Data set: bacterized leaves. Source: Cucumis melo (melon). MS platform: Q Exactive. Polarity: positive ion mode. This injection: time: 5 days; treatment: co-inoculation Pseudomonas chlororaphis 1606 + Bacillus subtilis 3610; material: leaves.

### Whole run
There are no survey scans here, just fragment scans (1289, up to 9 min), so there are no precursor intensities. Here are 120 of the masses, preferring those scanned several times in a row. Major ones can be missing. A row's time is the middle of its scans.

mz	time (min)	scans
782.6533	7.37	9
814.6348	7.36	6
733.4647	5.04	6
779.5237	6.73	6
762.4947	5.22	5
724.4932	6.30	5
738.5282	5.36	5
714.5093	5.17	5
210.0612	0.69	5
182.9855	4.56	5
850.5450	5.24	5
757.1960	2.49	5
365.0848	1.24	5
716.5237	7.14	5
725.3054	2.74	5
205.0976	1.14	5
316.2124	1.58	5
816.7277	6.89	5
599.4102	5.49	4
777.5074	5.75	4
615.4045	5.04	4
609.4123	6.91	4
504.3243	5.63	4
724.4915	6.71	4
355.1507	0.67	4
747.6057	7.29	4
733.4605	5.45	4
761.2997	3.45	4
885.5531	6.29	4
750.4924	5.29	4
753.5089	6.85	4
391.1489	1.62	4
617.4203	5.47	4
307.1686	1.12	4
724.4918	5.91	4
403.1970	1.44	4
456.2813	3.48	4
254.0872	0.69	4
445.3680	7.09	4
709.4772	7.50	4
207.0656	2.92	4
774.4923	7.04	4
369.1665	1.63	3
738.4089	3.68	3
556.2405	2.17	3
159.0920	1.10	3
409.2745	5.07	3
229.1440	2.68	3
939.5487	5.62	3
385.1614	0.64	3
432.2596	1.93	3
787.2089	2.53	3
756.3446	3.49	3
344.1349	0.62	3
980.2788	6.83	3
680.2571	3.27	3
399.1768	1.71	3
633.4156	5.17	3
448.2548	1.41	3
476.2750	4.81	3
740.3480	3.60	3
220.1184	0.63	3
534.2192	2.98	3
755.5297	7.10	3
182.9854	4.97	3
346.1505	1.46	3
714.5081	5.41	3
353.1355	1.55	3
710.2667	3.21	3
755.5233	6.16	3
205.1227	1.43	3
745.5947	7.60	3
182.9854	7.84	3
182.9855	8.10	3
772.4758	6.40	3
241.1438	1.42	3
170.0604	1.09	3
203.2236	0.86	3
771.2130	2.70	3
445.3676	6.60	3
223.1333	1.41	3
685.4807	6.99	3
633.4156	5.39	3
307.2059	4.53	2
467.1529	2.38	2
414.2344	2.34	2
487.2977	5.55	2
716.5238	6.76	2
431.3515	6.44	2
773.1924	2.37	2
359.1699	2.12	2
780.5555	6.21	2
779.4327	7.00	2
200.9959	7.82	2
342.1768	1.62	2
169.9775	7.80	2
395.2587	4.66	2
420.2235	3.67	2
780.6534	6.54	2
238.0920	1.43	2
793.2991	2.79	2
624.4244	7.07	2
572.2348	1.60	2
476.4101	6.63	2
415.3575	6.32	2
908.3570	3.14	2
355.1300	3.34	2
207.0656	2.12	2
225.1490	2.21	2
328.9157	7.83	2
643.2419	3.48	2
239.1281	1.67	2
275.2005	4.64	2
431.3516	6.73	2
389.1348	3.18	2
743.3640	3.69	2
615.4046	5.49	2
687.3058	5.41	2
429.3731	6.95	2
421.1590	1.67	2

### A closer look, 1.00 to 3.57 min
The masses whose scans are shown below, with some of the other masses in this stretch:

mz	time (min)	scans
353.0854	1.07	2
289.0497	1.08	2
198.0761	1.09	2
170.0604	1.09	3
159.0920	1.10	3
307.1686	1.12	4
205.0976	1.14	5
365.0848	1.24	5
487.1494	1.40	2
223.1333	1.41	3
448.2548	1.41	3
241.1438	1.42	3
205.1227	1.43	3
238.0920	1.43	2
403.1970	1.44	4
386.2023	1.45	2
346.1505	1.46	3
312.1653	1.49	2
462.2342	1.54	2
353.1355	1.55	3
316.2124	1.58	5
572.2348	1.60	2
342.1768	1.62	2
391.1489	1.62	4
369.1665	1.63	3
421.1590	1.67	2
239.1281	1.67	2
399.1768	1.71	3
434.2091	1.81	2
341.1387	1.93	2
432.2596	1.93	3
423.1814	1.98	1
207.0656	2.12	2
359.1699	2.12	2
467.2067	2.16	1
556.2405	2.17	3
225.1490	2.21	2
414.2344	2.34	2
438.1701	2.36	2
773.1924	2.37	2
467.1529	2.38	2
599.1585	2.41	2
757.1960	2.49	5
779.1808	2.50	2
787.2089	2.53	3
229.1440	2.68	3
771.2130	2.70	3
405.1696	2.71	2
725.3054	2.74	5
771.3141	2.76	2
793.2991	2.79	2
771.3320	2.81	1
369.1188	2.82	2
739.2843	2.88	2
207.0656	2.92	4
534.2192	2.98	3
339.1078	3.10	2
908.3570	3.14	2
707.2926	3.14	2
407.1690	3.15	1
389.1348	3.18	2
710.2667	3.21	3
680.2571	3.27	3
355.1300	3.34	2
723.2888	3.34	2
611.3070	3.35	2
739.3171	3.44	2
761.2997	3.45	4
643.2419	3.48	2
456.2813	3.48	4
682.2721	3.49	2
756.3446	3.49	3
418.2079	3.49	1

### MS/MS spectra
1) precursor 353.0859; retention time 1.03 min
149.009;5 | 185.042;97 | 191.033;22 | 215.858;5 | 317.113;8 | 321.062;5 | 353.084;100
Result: Precursor loses C6H10O5 to 191.033. Tentative composition C14H18NaO9+. A better scan would help confirm this.

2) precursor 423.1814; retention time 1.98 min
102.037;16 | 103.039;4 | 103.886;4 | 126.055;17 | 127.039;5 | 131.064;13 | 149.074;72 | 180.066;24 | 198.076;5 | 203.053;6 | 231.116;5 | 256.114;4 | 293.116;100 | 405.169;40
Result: Precursor loses H2O to 405.169. C17H31N2O8S+; most likely C17H30N2O8S as [M+H]+. No structure assigned.
Possible structures for C17H30N2O8S [M+H]+ (probability): CC(C)(CO)C(O)C(=O)NCCC(=O)NCCSC(=O)CC(O)CCC(=O)O, p=0.11 | CC(O)(CC(=O)O)CC(=O)SCCNC(=O)CCNC(=O)C(O)C(C)(C)CO (in silico), p=0.05 | other, p=0.84

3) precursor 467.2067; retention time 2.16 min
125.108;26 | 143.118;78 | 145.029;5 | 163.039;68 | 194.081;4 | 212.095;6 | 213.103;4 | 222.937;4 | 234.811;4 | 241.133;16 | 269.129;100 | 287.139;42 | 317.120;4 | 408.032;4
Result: Fragments with one fitting formula: 143.118 C7H15N2O+, 125.108 C7H13N2+. Candidate ion formulas, none certain: C19H35N2O9S+, score 0.75.

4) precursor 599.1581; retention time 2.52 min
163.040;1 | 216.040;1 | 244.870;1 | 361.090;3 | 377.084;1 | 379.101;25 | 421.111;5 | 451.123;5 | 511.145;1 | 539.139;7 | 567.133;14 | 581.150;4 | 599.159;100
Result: Precursor loses CH4O to 567.133. C24H32NaO16+; most likely C24H32O16 as [M+Na]+. No structure assigned.

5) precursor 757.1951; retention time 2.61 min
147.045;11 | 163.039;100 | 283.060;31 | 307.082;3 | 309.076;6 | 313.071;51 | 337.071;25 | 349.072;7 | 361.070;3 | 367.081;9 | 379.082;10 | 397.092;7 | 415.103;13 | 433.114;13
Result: [M+H]+ of C36H36O18; a weak lead is O=C(C=Cc1ccc(O)c(O)c1)OCC1OC(OC2C(c3c(O)cc4oc(-c5ccc(O)cc5)cc(=O)c4c3O)OC(CO)C(O)C2O)C(O)C(O)C1O or something close to it. Class: Flavonoids.
Possible structures for C36H36O18 [M+H]+ (probability): O=C(C=Cc1ccc(O)c(O)c1)OCC1OC(OC2C(c3c(O)cc4oc(-c5ccc(O)cc5)cc(=O)c4c3O)OC(CO)C(O)C2O)C(O)C(O)C1O, p=0.23 | Isovitexin 7-O-(6'''-caffeoyl)-glucopyranoside, O=C(C=Cc1ccc(O)c(O)c1)OCC1OC(Oc2cc3oc(-c4ccc(O)cc4)cc(=O)c3c(O)c2C2OC(CO)C(O)C(O)C2O)C(O)C(O)C1O, p=0.08 | other, p=0.69

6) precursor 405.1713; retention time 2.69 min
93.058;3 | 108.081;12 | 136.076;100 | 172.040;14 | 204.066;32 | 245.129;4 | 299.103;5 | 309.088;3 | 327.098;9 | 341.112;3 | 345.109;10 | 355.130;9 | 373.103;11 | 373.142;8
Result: Fragments with one fitting formula: 136.076 C8H10NO+, 108.081 C7H10N+.

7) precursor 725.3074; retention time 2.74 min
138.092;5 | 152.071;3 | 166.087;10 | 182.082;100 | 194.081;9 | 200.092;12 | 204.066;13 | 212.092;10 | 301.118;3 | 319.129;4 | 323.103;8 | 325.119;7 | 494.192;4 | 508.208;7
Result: Fragments with one fitting formula: 166.087 C9H12NO2+, 138.092 C8H12NO+. Candidate ion formulas, none certain: C41H45N2O10+, score 0.19.

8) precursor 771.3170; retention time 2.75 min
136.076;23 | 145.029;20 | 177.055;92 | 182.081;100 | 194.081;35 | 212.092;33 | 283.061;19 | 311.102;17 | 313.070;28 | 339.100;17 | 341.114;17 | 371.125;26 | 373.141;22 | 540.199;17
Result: Fragments with one fitting formula: 136.076 C8H10NO+.

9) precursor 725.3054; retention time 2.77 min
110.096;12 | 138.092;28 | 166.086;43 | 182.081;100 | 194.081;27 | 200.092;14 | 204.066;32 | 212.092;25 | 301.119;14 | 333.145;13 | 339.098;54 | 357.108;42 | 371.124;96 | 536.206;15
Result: Tentative composition C36H45N4O12+. Another ion of the same compound would help confirm this.

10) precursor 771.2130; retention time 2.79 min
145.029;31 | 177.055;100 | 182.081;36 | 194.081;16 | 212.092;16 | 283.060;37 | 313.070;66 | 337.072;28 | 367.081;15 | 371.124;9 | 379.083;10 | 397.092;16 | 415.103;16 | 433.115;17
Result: Tentative composition C37H39O18+. A better scan would help confirm this.

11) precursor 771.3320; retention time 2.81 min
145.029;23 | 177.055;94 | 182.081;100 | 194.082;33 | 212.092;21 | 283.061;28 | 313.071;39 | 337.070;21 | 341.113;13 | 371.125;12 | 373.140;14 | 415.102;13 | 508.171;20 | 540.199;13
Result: Unassigned.

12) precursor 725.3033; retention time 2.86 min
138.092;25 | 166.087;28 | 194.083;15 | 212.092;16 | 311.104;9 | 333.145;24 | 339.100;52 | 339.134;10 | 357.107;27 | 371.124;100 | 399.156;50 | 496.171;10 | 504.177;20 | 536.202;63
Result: Fragments with one fitting formula: 166.087 C9H12NO2+, 138.092 C8H12NO+.

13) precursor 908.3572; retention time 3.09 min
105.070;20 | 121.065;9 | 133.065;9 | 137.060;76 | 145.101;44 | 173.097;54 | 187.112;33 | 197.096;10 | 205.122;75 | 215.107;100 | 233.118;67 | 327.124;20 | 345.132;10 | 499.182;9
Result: Fragments with one fitting formula: 145.101 C11H13+, 137.060 C8H9O2+, 121.065 C8H9O+, 105.070 C8H9+.

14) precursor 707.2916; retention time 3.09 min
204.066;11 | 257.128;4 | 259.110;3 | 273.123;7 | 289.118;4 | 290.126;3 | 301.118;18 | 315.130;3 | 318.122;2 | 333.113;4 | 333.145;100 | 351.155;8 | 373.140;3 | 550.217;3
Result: Tentative composition C36H43N4O11+. A better scan would help confirm this.

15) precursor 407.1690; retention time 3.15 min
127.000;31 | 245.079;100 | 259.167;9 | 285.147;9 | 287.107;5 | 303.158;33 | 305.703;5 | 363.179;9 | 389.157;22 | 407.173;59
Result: Precursor loses H2O to 389.157. Candidate ion formulas, none certain: C19H28NaO8+, score 0.51. If right, neutral C19H28O8, [M+Na]+.

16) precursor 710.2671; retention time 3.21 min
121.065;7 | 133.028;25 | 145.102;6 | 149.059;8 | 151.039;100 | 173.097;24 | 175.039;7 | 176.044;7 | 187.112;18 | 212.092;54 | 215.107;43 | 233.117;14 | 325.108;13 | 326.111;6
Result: Tentative composition C33H44NO16+.

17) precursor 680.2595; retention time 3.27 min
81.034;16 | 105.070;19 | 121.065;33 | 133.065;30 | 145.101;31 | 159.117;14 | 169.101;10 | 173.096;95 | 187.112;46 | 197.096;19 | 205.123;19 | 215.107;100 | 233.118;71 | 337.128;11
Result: Fragments with one fitting formula: 159.117 C12H15+, 145.101 C11H13+, 121.065 C8H9O+, 105.070 C8H9+, 81.034 C5H5O+. Candidate ion formulas, none certain: C25H46NO20+, score 0.37.

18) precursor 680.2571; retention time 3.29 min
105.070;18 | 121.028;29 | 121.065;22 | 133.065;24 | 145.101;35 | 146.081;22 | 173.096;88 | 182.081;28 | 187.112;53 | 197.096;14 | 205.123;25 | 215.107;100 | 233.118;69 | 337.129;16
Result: Fragments with one fitting formula: 146.081 C6H12NO3+, 145.101 C11H13+, 121.065 C8H9O+, 105.070 C8H9+. Candidate ion formulas, none certain: C32H42NO15+, score 0.49.

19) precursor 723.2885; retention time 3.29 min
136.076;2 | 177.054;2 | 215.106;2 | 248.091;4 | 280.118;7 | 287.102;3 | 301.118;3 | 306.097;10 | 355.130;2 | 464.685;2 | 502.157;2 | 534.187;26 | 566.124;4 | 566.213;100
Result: Candidate ion formulas, none certain: C36H43N4O12+, score 0.09.

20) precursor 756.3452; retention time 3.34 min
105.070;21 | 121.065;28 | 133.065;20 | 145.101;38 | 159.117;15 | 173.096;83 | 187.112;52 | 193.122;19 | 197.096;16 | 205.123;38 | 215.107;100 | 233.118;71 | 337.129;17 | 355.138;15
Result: Tentative composition C36H54NO16+.

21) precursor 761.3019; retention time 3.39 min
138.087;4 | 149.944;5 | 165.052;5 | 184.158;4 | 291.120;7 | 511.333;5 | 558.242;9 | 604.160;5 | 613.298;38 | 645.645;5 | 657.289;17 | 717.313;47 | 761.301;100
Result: Precursor loses CO2 to 717.313. C36H50NaO16+; most likely C36H50O16 as [M+Na]+. No structure assigned.

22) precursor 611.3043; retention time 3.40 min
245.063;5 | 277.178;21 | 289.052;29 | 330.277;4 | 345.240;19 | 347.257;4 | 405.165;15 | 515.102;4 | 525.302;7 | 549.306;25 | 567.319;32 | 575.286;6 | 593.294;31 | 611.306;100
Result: Precursor loses H2O to 593.294. C29H48NaO12+; most likely C29H48O12 as [M+Na]+. No structure assigned. Class: Prenol lipids.

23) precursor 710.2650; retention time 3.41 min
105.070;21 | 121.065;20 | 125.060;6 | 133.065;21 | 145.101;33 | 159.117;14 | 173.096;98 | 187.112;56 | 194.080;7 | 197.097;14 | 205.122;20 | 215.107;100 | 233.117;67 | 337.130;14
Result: Tentative composition C33H44NO16+. A better scan would help confirm this.

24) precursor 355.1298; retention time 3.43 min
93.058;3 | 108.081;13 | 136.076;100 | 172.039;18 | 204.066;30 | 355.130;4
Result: Fragments with one fitting formula: 136.076 C8H10NO+, 108.081 C7H10N+. Candidate ion formulas, none certain: C19H19N2O5+, score 0.79. If right, neutral C19H18N2O5, [M+H]+.

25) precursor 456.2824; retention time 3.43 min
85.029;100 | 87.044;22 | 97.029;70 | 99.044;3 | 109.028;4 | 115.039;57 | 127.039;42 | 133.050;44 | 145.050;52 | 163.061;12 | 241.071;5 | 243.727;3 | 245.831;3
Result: [M+NH4]+ of C20H38O10; a weak lead is CCCCCCCCOC1OC(COC2OC(C)C(O)C(O)C2O)C(O)C(O)C1O or something close to it. Class: Fatty Acyls.

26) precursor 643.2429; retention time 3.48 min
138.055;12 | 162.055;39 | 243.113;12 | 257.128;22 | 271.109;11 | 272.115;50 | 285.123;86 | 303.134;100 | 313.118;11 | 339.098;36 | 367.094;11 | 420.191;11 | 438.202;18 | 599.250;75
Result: Fragments with one fitting formula: 138.055 C7H8NO2+.

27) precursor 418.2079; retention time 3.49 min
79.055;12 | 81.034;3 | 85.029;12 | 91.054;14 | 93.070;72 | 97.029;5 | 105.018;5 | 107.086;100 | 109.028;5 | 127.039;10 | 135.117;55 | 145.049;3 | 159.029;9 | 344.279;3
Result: C19H32NO9+; most likely C19H28O9 as [M+NH4]+. No structure assigned. Class: Prenol lipids.

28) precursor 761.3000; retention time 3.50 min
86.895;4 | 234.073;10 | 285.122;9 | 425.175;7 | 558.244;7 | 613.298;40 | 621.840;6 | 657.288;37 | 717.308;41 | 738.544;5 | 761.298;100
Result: Precursor loses CO2 to 717.308. C36H50NaO16+; most likely C36H50O16 as [M+Na]+. No structure assigned.

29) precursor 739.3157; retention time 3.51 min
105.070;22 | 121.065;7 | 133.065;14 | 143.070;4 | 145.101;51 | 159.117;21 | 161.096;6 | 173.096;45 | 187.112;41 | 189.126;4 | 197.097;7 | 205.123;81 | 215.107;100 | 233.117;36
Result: Elutes with scan 21, and together they fit one molecule, C36H50O16, as [M+Na]+ there and [M+H]+ here. So this ion is probably C36H51O16+.

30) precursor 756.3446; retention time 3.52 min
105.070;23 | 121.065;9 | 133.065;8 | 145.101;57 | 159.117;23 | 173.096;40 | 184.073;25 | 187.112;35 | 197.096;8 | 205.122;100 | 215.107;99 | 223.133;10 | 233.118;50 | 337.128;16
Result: Comes out with scan 21, and together they fit one molecule, C36H50O16, as [M+Na]+ there and [M+NH4]+ here. That would make the ion C36H54NO16+.

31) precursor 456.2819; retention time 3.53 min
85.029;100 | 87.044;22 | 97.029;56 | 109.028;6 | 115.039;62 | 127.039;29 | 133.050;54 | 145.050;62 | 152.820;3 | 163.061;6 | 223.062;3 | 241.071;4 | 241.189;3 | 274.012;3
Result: [M+NH4]+ of C20H38O10; a weak lead is CCCCCCCCOC1OC(COC2OC(C)C(O)C(O)C2O)C(O)C(O)C1O or something close to it. Class: Fatty Acyls.

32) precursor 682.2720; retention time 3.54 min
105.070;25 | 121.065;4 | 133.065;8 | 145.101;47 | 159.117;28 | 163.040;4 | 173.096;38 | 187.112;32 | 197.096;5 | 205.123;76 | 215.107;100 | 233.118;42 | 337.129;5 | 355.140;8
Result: Fragments with one fitting formula: 159.117 C12H15+, 145.101 C11H13+, 105.070 C8H9+. Candidate ion formulas, none certain: C32H44NO15+, score 0.82. If right, neutral C32H40O15, [M+NH4]+.

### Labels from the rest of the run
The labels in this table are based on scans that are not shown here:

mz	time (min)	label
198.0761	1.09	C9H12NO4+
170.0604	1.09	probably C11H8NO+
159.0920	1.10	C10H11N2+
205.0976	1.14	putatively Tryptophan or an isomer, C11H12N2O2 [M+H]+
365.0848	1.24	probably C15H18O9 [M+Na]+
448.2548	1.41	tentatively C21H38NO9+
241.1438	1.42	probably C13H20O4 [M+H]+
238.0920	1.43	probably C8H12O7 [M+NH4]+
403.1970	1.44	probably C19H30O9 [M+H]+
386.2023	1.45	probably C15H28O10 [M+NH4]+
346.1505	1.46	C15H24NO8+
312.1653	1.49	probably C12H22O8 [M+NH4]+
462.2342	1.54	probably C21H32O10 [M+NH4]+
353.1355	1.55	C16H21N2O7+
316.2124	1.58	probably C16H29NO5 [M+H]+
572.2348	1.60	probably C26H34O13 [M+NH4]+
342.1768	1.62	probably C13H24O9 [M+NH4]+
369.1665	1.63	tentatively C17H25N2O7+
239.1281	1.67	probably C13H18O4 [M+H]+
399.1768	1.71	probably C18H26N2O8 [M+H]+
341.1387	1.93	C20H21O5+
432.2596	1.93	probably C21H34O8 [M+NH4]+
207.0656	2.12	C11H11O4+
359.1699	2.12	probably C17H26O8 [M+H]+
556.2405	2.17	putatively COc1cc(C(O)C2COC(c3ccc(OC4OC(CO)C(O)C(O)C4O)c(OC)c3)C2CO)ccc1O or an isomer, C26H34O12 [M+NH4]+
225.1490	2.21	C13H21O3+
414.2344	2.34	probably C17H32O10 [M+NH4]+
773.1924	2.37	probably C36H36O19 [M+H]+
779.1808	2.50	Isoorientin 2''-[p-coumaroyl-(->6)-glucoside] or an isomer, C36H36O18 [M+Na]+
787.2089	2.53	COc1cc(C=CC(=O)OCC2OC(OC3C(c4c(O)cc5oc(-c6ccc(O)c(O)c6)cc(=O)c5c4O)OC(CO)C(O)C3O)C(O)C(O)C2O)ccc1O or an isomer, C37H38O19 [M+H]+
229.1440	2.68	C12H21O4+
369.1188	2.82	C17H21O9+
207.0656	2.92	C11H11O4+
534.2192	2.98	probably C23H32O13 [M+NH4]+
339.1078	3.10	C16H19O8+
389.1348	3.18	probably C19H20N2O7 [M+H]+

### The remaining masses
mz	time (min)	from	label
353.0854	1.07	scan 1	tentatively C14H18NaO9+
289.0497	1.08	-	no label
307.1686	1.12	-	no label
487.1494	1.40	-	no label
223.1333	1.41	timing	probably [M+H-H2O]+ of the molecule that gives 241.1438 (C13H20O4)
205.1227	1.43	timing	probably [M+H-2H2O]+ of the molecule that gives 241.1438 (C13H20O4)
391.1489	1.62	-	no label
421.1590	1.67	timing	probably [M+Na]+ of the molecule that gives 399.1768 (C18H26N2O8)
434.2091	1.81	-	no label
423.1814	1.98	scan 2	probably C17H30N2O8S [M+H]+
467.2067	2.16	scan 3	no label
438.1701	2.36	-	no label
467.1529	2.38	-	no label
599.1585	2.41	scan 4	probably C24H32O16 [M+Na]+
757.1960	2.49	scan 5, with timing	tentatively O=C(C=Cc1ccc(O)c(O)c1)OCC1OC(OC2C(c3c(O)cc4oc(-c5ccc(O)cc5)cc(=O)c4c3O)OC(CO)C(O)C2O)C(O)C(O)C1O or an isomer, C36H36O18 [M+H]+, though it may just be [M+H]+ of the molecule that gives 779.1808 (C36H36O18)
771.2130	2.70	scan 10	tentatively C37H39O18+
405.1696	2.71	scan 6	no label
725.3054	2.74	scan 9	tentatively C36H45N4O12+
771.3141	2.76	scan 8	no label
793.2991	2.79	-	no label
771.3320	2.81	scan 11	no label
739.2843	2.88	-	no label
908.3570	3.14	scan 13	no label
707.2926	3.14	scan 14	tentatively C36H43N4O11+
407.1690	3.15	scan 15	no label
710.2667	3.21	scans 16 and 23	tentatively C33H44NO16+
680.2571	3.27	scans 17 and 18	no label
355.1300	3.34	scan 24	no label
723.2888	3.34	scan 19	no label
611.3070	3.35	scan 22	probably C29H48O12 [M+Na]+
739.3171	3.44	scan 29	probably C36H50O16 [M+H]+
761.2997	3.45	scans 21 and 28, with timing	probably [M+Na]+ of the molecule that gives 739.3171 (C36H50O16)
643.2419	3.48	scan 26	no label
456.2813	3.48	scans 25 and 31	tentatively CCCCCCCCOC1OC(COC2OC(C)C(O)C(O)C2O)C(O)C(O)C1O or an isomer, C20H38O10 [M+NH4]+
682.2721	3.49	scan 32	no label
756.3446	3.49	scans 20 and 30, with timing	probably [M+NH4]+ of the molecule that gives 739.3171 (C36H50O16)
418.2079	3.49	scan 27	probably C19H28O9 [M+NH4]+

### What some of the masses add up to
- At 1.42 min, 3 masses probably come from one molecule, C13H20O4: 241.1438 [M+H]+, 223.1333 [M+H-H2O]+ and 205.1227 [M+H-2H2O]+.
- At 1.71 min, 2 masses probably come from one molecule, C18H26N2O8: 399.1768 [M+H]+ and 421.1590 [M+Na]+.
- At 3.44 min, 3 masses probably come from one molecule, C36H50O16: 739.3171 [M+H]+, 761.2997 [M+Na]+ and 756.3446 [M+NH4]+.